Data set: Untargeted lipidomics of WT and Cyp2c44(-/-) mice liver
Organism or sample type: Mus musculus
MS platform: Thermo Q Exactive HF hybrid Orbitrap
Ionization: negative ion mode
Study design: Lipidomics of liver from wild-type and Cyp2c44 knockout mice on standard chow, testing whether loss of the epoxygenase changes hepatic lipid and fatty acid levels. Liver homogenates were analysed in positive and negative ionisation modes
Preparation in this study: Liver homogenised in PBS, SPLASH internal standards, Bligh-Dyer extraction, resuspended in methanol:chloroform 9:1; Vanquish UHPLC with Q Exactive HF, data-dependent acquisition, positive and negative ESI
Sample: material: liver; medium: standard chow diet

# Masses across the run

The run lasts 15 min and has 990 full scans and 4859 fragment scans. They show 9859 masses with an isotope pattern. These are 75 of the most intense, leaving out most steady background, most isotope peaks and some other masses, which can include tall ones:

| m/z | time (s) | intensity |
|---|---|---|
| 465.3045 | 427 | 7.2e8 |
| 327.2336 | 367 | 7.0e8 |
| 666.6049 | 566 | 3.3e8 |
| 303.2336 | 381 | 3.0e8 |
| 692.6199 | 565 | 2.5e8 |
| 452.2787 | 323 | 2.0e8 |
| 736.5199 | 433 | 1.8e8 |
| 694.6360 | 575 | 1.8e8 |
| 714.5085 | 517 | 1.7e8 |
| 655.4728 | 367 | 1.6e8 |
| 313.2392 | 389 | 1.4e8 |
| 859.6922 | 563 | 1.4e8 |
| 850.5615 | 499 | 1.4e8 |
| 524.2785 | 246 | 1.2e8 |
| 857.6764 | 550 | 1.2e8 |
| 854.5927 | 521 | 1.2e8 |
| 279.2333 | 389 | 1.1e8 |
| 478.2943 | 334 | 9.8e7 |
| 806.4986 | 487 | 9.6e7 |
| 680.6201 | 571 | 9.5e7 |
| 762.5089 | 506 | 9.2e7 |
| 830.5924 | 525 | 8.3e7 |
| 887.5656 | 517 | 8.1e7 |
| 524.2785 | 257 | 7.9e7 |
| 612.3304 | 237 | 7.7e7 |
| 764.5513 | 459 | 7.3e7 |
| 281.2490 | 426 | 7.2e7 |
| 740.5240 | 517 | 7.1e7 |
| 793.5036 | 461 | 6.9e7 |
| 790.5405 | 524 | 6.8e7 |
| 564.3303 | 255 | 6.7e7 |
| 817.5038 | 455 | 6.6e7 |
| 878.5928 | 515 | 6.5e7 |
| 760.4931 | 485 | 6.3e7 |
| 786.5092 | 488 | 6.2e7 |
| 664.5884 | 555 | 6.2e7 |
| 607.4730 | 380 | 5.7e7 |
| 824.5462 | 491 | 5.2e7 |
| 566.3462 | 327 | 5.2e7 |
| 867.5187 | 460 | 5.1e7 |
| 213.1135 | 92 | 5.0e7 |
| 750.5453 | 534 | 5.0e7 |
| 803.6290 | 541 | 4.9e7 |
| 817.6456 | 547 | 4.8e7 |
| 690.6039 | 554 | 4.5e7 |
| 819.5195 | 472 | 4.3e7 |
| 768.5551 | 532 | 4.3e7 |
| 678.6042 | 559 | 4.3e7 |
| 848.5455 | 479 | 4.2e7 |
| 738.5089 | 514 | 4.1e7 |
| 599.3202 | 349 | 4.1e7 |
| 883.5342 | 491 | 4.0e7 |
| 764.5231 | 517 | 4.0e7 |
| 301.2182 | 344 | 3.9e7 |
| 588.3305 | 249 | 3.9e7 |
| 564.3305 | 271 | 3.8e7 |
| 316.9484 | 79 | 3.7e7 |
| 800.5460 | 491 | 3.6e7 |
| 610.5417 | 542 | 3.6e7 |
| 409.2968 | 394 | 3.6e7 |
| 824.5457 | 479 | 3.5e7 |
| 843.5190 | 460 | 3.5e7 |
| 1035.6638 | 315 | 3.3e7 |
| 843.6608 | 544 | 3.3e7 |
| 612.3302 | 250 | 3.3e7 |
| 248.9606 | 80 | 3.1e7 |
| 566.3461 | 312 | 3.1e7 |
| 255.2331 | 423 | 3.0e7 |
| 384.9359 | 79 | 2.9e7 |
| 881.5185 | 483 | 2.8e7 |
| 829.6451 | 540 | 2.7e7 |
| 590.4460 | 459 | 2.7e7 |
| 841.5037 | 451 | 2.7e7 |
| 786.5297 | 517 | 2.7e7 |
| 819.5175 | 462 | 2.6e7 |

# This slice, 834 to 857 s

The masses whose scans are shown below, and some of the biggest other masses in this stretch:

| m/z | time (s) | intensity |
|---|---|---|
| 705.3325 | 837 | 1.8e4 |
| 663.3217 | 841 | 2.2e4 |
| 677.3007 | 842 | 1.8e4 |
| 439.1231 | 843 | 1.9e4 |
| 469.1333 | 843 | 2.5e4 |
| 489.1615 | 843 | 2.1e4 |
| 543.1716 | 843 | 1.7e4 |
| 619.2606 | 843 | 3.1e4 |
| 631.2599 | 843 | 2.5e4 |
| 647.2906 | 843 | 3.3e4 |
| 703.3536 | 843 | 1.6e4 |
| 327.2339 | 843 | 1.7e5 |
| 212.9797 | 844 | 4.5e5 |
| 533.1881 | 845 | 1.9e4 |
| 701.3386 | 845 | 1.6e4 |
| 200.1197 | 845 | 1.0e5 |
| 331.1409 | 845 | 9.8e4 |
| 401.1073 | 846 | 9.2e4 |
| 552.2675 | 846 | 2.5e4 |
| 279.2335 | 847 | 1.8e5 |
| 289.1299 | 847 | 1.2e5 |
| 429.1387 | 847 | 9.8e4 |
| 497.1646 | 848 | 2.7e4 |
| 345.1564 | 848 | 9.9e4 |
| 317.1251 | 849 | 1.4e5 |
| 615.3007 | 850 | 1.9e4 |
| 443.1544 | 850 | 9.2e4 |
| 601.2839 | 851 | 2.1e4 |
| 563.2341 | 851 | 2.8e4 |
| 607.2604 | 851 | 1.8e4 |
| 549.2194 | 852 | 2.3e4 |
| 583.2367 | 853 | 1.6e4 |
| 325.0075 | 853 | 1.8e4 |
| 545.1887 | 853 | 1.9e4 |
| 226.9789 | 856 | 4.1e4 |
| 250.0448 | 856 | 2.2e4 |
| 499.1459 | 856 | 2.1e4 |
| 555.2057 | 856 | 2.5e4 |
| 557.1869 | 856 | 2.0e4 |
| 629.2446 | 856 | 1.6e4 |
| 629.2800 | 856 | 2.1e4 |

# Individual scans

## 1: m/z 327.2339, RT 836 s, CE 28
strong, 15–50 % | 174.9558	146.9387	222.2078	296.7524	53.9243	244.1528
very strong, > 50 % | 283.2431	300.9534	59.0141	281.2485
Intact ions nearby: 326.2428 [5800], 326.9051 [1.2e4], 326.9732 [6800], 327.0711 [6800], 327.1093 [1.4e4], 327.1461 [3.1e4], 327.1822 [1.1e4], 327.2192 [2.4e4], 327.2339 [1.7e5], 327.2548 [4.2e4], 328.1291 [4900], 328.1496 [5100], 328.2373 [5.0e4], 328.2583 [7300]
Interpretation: Mass differences fit CO2 to 283.2431. Fragments with one fitting formula: 59.0141 C2H3O2-.

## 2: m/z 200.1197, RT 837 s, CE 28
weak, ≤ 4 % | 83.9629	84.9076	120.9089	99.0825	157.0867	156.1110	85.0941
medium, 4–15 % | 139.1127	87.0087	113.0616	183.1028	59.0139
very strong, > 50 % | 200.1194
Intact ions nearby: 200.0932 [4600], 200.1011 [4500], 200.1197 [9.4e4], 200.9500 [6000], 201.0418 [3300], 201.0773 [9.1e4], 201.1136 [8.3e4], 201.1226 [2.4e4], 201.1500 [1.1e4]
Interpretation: Unassigned.

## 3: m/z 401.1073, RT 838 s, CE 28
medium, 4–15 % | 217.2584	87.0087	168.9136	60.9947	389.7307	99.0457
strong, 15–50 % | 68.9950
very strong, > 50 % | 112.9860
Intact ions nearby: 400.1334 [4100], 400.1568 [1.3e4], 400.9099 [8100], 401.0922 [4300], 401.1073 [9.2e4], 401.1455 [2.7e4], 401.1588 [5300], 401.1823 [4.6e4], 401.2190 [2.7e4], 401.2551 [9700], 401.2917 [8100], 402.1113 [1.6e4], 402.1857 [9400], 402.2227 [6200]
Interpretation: Fragments with one fitting formula: 99.0457 C5H7O2-, 87.0087 C3H3O3-. The spectrum may be mixed.

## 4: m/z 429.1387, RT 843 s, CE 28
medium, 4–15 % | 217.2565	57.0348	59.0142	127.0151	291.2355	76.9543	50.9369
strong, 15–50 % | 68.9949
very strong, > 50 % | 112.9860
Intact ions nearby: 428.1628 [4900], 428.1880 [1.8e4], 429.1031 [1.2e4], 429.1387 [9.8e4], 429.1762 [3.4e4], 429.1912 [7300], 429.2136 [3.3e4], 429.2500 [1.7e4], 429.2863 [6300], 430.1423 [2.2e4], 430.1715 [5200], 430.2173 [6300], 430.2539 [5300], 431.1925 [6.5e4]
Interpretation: Fragments with one fitting formula: 59.0142 C2H3O2-, 57.0348 C3H5O-. The spectrum may be mixed.

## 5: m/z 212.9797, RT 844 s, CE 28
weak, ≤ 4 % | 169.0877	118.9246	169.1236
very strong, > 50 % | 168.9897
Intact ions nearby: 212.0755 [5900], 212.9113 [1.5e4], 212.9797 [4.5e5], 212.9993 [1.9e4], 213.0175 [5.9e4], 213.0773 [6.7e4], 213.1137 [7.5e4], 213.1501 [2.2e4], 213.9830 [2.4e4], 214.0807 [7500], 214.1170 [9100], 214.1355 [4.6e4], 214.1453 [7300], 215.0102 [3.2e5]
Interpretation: [M-H]- of C4HF7O2; best candidate, uncertain: PFBA, O=C(O)C(F)(F)C(F)(F)C(F)(F)F. (p = 0.58). Likely class: Alkyl halides.
Peak formulas, by exact mass:
168.9897 C3F7- (loss of CO2)
Candidates for C4HF7O2 [M-H]-, with the chance of each:
PFBA, O=C(O)C(F)(F)C(F)(F)C(F)(F)F (58%)
other (42%)

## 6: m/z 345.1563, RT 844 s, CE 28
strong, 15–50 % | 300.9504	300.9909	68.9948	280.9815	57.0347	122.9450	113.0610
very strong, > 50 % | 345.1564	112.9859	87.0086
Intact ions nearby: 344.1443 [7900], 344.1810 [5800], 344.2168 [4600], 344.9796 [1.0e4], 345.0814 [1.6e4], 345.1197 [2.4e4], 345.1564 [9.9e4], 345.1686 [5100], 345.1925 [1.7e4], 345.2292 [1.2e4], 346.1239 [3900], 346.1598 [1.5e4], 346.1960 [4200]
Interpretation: Ion formula probably C16H25O8-. This scan alone may not settle the call. Some main peaks are unassigned, so the spectrum may be mixed.

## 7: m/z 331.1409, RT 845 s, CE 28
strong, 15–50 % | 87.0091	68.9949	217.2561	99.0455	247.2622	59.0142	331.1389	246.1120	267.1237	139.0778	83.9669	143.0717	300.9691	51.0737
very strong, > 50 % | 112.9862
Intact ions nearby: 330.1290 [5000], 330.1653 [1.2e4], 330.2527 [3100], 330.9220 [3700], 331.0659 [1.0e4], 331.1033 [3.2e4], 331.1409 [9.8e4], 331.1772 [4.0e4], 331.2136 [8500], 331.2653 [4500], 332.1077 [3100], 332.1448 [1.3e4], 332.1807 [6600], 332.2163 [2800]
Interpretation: Fragments with one fitting formula: 143.0717 C7H11O3-, 99.0455 C5H7O2-, 87.0091 C3H3O3-, 59.0142 C2H3O2-. The spectrum may be mixed.

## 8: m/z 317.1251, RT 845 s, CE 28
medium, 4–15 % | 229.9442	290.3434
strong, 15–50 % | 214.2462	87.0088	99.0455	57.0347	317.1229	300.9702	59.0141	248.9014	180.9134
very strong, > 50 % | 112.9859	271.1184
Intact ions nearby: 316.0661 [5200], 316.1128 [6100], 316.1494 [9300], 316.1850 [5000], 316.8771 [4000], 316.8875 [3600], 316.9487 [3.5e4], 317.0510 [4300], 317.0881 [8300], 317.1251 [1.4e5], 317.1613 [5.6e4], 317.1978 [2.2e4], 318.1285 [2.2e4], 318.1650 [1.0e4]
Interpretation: Ion formula C14H21O8-; adduct and structure open. This ion alone may not settle the call.

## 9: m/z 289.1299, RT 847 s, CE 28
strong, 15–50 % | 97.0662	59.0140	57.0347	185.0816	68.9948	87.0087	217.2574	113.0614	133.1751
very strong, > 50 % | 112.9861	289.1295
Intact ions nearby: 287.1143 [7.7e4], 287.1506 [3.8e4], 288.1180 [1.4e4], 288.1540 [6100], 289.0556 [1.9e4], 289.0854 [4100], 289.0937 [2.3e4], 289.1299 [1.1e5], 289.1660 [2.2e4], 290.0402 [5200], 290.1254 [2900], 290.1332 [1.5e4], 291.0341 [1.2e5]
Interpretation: Ion formula probably C13H21O7-. This ion alone may not settle the call. (p = 0.84).
Peak formulas, by exact mass:
57.0347 C3H5O-
59.0140 C2H3O2-
87.0087 C3H3O3-
97.0662 C6H9O- (loss of C7H12O6)
113.0614 C6H9O2- (loss of C7H12O5)
185.0816 C9H13O4- (loss of C4H8O3)
289.1295 C13H21O7- (precursor)

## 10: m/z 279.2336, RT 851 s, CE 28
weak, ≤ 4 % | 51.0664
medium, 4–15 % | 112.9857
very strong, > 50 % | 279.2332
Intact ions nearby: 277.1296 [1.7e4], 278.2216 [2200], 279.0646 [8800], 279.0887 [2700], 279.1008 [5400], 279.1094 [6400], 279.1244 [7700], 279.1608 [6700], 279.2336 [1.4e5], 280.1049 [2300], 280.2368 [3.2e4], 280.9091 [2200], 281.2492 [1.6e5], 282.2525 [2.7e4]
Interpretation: Ion formula probably C18H31O2-. This scan alone may not settle the call.

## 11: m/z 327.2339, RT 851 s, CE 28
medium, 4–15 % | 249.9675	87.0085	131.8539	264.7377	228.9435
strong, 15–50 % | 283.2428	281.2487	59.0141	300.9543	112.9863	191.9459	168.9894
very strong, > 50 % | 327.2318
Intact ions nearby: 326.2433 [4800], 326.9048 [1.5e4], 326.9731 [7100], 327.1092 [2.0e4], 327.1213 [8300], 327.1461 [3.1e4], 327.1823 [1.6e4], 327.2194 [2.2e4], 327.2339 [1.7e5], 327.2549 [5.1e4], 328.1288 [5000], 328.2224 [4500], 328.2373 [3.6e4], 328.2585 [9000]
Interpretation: Ion formula C22H31O2-; adduct and structure open. This scan alone may not settle the call. The spectrum may be mixed.

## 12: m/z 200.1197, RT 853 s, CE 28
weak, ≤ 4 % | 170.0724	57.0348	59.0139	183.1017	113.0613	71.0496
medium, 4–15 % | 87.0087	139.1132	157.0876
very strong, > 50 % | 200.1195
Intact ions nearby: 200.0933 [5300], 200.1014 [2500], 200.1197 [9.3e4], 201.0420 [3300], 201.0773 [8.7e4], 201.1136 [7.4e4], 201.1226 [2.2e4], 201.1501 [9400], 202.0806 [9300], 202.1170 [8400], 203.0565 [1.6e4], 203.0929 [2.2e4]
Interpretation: Fragments with one fitting formula: 170.0724 C10H8N3-, 139.1132 C9H15O-.

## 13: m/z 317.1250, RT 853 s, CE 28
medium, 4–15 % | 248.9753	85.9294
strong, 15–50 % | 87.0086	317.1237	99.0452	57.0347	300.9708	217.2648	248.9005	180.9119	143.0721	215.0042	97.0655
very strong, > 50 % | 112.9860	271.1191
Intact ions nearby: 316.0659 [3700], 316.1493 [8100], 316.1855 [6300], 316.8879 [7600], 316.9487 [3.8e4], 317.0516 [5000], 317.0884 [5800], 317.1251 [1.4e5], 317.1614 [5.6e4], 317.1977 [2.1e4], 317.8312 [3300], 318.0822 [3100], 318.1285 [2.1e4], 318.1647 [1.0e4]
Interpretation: Ion formula probably C14H21O8-. This ion alone may not settle the call.

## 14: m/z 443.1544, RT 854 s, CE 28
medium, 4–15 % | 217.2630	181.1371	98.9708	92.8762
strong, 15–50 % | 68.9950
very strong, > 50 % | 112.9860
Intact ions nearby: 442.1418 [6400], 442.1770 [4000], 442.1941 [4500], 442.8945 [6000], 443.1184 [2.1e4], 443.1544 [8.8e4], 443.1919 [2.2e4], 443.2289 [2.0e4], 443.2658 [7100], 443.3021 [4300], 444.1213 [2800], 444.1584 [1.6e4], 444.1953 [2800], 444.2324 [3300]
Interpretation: Ion formula probably C18H28NaO11-. This ion alone may not settle the call. (p = 0.55).
Peak formulas, by exact mass:
68.9950 CH2NaO2-
112.9860 C2H2NaO4-

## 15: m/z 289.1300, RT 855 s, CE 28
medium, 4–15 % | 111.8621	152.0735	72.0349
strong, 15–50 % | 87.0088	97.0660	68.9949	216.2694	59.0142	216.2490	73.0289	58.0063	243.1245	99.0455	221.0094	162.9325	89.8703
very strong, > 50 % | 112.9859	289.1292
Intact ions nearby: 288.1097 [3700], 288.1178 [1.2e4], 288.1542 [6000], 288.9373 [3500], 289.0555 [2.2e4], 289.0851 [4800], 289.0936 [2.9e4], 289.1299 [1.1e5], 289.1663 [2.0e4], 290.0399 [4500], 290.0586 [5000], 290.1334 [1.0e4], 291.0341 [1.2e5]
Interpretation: Ion formula probably C13H21O7-. Some main peaks are unassigned, so the spectrum may be mixed.

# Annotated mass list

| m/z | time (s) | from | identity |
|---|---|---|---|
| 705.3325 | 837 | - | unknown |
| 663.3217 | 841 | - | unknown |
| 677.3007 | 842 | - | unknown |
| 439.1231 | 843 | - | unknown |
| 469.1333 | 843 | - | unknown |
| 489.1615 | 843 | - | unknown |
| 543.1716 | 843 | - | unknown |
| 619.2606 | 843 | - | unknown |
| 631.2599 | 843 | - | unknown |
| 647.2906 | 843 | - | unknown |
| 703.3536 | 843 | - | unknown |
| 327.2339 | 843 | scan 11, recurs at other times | probably C22H31O2- (the spectrum may be mixed) (perhaps background, or a peak's tail) |
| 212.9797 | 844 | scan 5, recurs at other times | tentatively PFBA, C4HF7O2 [M-H]-, usually a lab contaminant (perhaps background, or a peak's tail) |
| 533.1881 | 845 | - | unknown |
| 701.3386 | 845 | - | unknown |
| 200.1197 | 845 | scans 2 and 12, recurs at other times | unknown (perhaps background, or a peak's tail) |
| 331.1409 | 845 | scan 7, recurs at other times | unknown (perhaps background, or a peak's tail) |
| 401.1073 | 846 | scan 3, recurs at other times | unknown (perhaps background, or a peak's tail) |
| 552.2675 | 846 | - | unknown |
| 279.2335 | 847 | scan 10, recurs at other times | tentatively C18H31O2- (perhaps background, or a peak's tail) |
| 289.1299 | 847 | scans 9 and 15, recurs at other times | tentatively C13H21O7- (perhaps background, or a peak's tail) |
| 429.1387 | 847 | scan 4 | unknown |
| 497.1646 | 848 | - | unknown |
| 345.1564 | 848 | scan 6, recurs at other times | tentatively C16H25O8- (the spectrum may be mixed) (perhaps background, or a peak's tail) |
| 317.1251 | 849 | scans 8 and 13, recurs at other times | probably C14H21O8- (perhaps background, or a peak's tail) |
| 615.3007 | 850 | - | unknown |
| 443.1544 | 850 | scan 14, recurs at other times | tentatively C18H28NaO11- (perhaps background, or a peak's tail) |
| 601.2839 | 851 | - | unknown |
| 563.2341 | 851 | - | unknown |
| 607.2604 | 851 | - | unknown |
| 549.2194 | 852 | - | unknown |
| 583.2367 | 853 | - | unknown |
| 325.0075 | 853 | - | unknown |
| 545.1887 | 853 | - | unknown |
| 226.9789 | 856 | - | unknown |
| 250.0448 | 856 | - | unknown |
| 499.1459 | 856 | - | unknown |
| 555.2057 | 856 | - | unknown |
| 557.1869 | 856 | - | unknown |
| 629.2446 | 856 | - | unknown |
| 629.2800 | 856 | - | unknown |